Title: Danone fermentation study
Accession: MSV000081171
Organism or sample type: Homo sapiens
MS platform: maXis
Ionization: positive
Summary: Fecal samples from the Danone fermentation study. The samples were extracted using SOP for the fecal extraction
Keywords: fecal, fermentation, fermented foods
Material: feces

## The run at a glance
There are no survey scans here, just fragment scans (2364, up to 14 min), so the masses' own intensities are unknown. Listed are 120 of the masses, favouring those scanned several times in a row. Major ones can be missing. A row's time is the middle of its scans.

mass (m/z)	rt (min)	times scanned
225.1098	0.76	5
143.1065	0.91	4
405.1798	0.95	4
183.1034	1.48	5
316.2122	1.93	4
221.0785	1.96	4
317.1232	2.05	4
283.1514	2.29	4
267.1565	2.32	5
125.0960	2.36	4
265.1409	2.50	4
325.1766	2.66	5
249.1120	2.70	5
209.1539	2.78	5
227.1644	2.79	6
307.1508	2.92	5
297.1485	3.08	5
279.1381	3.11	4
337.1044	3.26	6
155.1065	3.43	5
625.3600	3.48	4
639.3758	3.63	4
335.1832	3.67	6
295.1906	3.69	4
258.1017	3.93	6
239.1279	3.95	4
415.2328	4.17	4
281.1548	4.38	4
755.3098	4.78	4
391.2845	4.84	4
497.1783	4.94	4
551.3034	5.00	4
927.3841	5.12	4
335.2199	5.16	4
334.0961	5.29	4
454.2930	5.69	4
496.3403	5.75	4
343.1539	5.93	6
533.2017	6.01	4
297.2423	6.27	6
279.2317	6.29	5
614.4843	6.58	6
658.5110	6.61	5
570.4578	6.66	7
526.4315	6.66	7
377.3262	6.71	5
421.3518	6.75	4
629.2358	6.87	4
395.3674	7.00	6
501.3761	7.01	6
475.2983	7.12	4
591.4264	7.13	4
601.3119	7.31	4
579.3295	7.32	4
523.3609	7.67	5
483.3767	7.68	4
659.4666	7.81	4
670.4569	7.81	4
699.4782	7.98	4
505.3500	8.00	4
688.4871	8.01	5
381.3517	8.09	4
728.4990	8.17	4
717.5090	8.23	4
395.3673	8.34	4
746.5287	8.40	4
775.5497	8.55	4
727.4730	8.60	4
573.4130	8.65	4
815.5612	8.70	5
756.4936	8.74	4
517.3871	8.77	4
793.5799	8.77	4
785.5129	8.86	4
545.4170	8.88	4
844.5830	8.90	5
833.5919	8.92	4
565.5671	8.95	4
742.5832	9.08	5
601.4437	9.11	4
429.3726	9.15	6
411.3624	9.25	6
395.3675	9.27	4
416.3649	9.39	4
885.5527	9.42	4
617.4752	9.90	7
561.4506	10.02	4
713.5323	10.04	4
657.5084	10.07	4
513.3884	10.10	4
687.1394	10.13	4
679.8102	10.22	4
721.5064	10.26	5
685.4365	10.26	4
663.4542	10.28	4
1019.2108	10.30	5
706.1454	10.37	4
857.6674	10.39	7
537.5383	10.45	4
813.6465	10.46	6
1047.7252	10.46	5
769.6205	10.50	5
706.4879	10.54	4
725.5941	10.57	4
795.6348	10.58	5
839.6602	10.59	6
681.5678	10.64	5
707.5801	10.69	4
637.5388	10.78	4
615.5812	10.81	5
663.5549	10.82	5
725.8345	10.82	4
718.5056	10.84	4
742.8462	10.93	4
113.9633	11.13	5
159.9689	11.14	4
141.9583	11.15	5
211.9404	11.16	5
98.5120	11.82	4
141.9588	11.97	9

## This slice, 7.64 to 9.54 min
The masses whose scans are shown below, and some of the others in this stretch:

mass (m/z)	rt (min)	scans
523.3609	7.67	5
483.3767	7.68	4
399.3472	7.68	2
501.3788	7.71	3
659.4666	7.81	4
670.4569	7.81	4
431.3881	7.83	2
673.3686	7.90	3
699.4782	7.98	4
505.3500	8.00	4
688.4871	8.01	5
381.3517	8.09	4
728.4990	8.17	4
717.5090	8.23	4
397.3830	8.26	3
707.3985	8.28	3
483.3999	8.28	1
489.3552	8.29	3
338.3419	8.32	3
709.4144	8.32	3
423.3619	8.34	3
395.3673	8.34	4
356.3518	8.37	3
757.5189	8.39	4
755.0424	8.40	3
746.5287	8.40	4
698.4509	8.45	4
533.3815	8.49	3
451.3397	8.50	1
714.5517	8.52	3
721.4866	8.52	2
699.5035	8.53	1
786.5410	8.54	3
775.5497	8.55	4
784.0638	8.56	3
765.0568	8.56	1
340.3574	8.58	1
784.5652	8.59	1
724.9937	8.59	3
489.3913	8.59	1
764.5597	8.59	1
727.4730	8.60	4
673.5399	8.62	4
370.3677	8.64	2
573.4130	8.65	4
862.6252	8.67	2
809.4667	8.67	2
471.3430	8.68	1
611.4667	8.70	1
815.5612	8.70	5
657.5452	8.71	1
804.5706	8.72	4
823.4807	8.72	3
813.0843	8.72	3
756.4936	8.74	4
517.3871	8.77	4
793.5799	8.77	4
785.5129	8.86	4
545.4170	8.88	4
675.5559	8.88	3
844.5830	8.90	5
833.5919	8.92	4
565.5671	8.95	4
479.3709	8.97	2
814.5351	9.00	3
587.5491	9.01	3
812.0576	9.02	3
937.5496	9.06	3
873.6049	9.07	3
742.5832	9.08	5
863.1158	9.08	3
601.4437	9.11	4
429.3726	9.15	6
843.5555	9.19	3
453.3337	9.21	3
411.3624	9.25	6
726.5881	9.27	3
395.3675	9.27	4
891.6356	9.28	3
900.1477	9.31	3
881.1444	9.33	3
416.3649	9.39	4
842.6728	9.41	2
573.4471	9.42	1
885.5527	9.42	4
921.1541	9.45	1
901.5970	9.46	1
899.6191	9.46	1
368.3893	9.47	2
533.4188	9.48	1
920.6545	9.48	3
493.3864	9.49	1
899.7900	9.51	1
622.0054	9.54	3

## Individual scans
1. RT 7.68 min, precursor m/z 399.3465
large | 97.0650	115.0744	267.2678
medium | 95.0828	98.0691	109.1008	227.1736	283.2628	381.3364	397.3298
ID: Ion formula C24H47O4+; adduct and structure open. Confidence 1.00. Likely class: Fatty Acyls.
Annotated peaks: 381.3364 = C24H45O3+ loss of H2O; 283.2628 = C18H35O2+ loss of C6H12O2; 267.2678 = C18H35O+ loss of C6H12O3; 115.0744 = C6H11O2+; 109.1008 = C8H13+; 97.0650 = C6H9O+
Candidates for C24H46O4 [M+H]+, with the chance of each: Dilauroyl peroxide, CCCCCCCCCCCC(=O)OOC(=O)CCCCCCCCCCC 0.20; CCCCCCCCCCCCCCCCCC(=O)OCC1COC(C)(C)O1 0.13; 6-octadecanoyloxyhexanoic acid, CCCCCCCCCCCCCCCCCC(=O)OCCCCCC(=O)O 0.10; other 0.57

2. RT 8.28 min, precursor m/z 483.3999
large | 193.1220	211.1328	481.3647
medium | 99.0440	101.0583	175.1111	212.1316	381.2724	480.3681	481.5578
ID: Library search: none. No formula scored well. Low-mass fragments fit 99.0440 C5H7O2+.

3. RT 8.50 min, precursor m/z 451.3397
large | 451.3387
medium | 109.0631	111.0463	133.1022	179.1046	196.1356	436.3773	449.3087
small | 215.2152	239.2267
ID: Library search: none. No formula scored well.

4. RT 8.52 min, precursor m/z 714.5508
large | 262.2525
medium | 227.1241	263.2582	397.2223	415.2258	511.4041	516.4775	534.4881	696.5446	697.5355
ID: Likely the lipid HexCer 34:2;O3 (C40H75NO9, [M+H]+). Confidence 0.78.
Annotated peaks: 534.4881 = C34H64NO3+ loss of C6H12O6; 516.4775 = C34H62NO2+ loss of C6H14O7; 262.2525 = C18H32N+

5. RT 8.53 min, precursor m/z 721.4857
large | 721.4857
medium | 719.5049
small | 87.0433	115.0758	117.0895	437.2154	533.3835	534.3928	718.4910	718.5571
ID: Ion formula probably C39H70NaO10+. This scan alone may not settle the call.

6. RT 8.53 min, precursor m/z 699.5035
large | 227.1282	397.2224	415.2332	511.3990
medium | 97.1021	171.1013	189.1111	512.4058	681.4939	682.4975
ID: C39H71O10+; most likely C39H70O10 as [M+H]+. No structure assigned. Confidence 0.84.
Annotated peaks: 682.4975 = C39H70O9+•; 681.4939 = C39H69O9+ loss of H2O; 511.3990 = C30H55O6+ loss of C9H16O4; 415.2332 = C21H35O8+; 397.2224 = C21H33O7+; 227.1282 = C12H19O4+; 189.1111 = C9H17O4+; 171.1013 = C9H15O3+

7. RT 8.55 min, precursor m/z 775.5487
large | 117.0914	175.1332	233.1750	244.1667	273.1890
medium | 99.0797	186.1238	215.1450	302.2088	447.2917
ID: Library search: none. No formula scored well. Low-mass fragments fit 117.0914 C6H13O2+.

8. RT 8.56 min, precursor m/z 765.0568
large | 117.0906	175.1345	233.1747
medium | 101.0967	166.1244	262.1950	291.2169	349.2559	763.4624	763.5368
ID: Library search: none. No formula scored well. Low-mass fragments fit 101.0967 C6H13O+.

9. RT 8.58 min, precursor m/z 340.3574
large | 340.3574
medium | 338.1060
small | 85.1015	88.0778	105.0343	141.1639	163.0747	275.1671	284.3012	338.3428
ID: Ion formula probably C22H46NO+.

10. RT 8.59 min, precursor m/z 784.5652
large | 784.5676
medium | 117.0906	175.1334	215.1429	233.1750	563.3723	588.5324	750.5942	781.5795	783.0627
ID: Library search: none. No formula scored well.

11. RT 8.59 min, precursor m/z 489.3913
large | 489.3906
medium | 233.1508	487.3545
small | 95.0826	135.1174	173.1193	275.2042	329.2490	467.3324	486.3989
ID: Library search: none. No formula scored well. Low-mass fragments fit 135.1174 C10H15+.

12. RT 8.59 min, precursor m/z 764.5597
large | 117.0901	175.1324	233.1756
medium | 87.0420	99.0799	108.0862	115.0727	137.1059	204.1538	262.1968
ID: Ion formula probably C44H79NO7P+. This scan alone may not settle the call.

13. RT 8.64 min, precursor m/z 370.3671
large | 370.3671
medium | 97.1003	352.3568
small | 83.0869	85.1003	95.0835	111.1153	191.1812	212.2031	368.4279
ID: Ion formula C23H48NO2+; adduct and structure open.

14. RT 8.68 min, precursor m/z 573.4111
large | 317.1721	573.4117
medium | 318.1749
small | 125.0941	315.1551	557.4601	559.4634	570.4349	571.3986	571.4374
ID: Ion formula probably C33H58NaO6+. Confidence 0.58.
Annotated peaks: 573.4117 = precursor; 317.1721 = C17H26NaO4+; 315.1551 = C17H24NaO4+; 125.0941 = C6H14NaO+

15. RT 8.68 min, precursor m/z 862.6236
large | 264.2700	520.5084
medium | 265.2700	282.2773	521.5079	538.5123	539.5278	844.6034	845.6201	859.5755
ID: Ion formula C46H88NO13+; adduct and structure open. This scan alone may not settle the call.

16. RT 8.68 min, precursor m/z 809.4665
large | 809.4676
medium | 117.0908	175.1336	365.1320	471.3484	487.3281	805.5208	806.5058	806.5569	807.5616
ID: Ion formula probably C43H69O14+. This scan alone may not settle the call.

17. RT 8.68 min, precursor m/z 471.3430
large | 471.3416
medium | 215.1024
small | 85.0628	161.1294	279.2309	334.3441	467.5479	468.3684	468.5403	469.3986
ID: Ion formula probably C28H48NaO4+. This scan alone may not settle the call.

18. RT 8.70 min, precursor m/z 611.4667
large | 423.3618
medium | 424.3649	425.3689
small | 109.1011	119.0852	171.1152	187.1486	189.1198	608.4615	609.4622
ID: Ion formula probably C39H63O5+. Confidence 0.88.
Annotated peaks: 423.3618 = C30H47O+ loss of C9H16O4; 187.1486 = C14H19+
Candidates for C39H62O5 [M+H]+, with the chance of each: C=CC1C2CCC(O2)C1C(O)OC1CCC2(C)C(CCC3(C)C2CC=C2C4CC(C)(C(O)OC)CCC4(C)CCC23C)C1C 0.19; other 0.81

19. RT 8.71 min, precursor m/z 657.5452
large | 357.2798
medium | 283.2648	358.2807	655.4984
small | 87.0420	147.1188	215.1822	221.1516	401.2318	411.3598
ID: [M+H]+ of C42H72O5; probably CCCCCCCCC=CCCCCCCCC(=O)OC1CCC2(C)C(CCC3C2CC(O)C2(C)C(C(C)CCC(=O)O)CCC32)C1 or a near isomer. Confidence 0.75. Likely class: Steroids and steroid derivatives.
Annotated peaks: 411.3598 = C29H47O+; 357.2798 = C24H37O2+
Candidates for C42H72O5 [M+H]+, with the chance of each: CCCCCCCCC=CCCCCCCCC(=O)OC1CCC2(C)C(CCC3C2CC(O)C2(C)C(C(C)CCC(=O)O)CCC32)C1 0.24; CCCCCCCCC=CCCCCCCCC(=O)OC1CCC2(C)C(C1)CC(O)C1C2CCC2(C)C(C(C)CCC(=O)O)CCC12 (in silico) 0.08; CCCCCCCCC=CCCCCCCCC(=O)OC1CC2CC(O)CCC2(C)C2CCC3(C)C(C(C)CCC(=O)O)CCC3C12 0.06; other 0.62

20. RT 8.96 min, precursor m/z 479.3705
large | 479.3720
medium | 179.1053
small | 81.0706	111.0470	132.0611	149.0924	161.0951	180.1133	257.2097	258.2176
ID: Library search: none. No formula scored well. Low-mass fragments fit 81.0706 C6H9+.

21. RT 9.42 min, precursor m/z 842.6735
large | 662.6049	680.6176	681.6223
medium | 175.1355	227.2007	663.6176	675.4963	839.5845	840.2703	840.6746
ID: Ion formula probably C48H92NO10+. Confidence 0.60. Likely class: Sphingolipids.
Annotated peaks: 680.6176 = C42H82NO5+ loss of C6H10O5; 662.6049 = C42H80NO4+ loss of C6H12O6; 227.2007 = C14H27O2+; 175.1355 = C12H17N+•

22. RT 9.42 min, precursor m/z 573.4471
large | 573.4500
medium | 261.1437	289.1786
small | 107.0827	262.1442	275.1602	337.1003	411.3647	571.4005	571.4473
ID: Ion formula probably C36H61O5+. This scan alone may not settle the call.

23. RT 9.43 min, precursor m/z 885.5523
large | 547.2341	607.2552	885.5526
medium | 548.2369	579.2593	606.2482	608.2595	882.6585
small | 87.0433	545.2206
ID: C55H73N4O6+; most likely C55H72N4O6 as [M+H]+. No structure assigned. Confidence 0.85. Likely class: Tetrapyrroles and derivatives.
Annotated peaks: 885.5526 = precursor; 607.2552 = C35H35N4O6+; 606.2482 = C35H34N4O6+•; 579.2593 = C34H35N4O5+; 547.2341 = C33H31N4O4+; 545.2206 = C33H29N4O4+; 87.0433 = C4H7O2+

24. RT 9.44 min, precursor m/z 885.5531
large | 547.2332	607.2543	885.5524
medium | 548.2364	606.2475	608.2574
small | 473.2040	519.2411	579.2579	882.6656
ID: C55H73N4O6+; most likely C55H72N4O6 as [M+H]+. No structure assigned. Confidence 0.85. Likely class: Tetrapyrroles and derivatives.
Annotated peaks: 885.5524 = precursor; 607.2543 = C35H35N4O6+; 606.2475 = C35H34N4O6+•; 579.2579 = C34H35N4O5+; 547.2332 = C33H31N4O4+; 519.2411 = C32H31N4O3+; 473.2040 = C28H29N2O5+

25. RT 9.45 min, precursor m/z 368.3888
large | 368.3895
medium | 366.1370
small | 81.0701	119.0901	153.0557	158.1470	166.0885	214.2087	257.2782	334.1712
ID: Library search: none. No formula scored well. Low-mass fragments fit 81.0701 C6H9+.

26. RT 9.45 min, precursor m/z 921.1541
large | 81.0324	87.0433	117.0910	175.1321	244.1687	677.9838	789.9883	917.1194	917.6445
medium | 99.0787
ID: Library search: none. No formula scored well. Low-mass fragments fit 117.0910 C6H13O2+, 87.0433 C4H7O2+.

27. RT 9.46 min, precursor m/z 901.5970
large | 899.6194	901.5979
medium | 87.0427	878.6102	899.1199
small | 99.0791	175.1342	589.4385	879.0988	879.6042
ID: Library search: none. No formula scored well.

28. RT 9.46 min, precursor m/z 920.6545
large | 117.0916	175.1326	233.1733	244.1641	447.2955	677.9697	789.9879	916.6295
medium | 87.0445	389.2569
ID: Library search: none. No formula scored well. Low-mass fragments fit 117.0916 C6H13O2+, 87.0445 C4H7O2+.

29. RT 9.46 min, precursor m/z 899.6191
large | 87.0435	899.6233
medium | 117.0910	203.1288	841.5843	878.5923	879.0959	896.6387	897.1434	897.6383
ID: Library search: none. No formula scored well. Low-mass fragments fit 117.0910 C6H13O2+, 87.0435 C4H7O2+.

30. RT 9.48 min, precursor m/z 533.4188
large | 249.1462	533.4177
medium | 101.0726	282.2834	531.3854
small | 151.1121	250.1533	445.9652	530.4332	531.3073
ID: Ion formula probably C33H57O5+.

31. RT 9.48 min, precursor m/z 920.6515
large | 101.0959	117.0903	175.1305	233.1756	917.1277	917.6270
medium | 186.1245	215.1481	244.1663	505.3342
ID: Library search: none. No formula scored well.

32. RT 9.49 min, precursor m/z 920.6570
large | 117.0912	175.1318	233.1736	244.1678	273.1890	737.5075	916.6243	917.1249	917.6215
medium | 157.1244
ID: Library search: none. No formula scored well. Low-mass fragments fit 117.0912 C6H13O2+.

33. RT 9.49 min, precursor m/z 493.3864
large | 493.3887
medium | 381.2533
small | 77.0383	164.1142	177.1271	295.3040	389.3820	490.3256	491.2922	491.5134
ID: Ion formula probably C28H54NaO5+. This scan alone may not settle the call.

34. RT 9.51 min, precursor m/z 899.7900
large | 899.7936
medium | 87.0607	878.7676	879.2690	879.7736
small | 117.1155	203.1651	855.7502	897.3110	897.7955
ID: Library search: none. No formula scored well.

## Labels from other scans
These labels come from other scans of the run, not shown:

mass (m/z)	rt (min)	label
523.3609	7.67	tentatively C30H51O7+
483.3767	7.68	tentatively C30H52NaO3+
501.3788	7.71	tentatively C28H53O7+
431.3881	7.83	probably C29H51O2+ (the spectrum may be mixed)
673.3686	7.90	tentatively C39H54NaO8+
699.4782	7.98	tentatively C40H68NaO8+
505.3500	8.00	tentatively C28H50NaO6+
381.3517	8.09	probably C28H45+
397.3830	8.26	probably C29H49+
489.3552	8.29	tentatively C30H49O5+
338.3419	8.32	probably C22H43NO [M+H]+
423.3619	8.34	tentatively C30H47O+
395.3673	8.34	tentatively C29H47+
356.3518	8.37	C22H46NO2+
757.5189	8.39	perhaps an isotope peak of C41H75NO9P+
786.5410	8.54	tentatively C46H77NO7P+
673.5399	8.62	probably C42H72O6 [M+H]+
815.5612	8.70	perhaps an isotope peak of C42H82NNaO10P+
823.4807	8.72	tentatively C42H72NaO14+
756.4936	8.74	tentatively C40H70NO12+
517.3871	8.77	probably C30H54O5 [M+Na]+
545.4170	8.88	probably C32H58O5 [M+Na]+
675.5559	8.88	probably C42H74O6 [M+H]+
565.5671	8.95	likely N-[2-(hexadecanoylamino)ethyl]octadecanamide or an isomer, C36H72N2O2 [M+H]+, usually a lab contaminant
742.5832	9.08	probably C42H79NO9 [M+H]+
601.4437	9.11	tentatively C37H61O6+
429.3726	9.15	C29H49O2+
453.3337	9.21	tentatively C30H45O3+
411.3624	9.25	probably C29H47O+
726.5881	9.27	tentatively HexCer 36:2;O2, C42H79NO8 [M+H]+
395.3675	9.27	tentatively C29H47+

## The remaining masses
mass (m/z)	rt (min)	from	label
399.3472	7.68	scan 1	C24H47O4+
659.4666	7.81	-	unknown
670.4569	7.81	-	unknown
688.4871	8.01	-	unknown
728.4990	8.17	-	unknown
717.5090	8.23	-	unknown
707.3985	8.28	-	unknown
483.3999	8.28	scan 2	unknown
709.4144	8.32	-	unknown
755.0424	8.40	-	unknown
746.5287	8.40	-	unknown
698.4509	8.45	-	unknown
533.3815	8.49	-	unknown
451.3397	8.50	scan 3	unknown
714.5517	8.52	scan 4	likely HexCer 34:2;O3, C40H75NO9 [M+H]+
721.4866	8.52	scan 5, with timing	probably [M+Na]+ of the molecule that gives 699.5035 (C39H70O10)
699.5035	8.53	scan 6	probably C39H70O10 [M+H]+
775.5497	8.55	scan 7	unknown
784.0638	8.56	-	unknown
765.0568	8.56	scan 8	unknown
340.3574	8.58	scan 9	tentatively C22H46NO+
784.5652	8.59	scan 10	unknown
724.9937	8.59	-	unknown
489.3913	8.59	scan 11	unknown
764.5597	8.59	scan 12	tentatively C44H79NO7P+
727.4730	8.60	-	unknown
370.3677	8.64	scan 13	probably C23H48NO2+
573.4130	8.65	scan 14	tentatively C33H58NaO6+
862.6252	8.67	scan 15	probably C46H88NO13+
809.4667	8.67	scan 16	tentatively C43H69O14+
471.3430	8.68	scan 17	tentatively C28H48NaO4+
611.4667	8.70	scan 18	tentatively C39H63O5+
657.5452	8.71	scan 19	likely CCCCCCCCC=CCCCCCCCC(=O)OC1CCC2(C)C(CCC3C2CC(O)C2(C)C(C(C)CCC(=O)O)CCC32)C1 or an isomer, C42H72O5 [M+H]+
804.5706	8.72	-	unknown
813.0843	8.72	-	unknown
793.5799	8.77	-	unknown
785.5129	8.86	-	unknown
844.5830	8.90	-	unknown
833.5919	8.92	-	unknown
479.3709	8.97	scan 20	unknown
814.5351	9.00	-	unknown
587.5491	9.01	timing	probably [M+Na]+ of the molecule that gives 565.5671 (likely N-[2-(hexadecanoylamino)ethyl]octadecanamide or an isomer), usually a lab contaminant
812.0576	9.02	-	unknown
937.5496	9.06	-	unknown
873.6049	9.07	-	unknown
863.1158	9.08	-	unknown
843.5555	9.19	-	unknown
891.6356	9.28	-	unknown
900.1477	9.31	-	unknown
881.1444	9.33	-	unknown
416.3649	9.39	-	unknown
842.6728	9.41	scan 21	tentatively C48H92NO10+
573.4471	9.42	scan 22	tentatively C36H61O5+
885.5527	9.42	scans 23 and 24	probably C55H72N4O6 [M+H]+
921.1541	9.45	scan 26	unknown
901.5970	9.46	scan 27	unknown
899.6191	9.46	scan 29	unknown
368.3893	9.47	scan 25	unknown
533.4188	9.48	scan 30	tentatively C33H57O5+
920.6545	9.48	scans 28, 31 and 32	unknown
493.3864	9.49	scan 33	tentatively C28H54NaO5+
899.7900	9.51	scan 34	unknown
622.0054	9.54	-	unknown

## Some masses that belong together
- At 8.53 min, 2 masses probably come from one molecule, C39H70O10: 699.5035 [M+H]+ and 721.4866 [M+Na]+.
- At 8.95 min, 2 masses probably come from one molecule, likely N-[2-(hexadecanoylamino)ethyl]octadecanamide or an isomer (C36H72N2O2), usually a lab contaminant: 565.5671 [M+H]+ and 587.5491 [M+Na]+.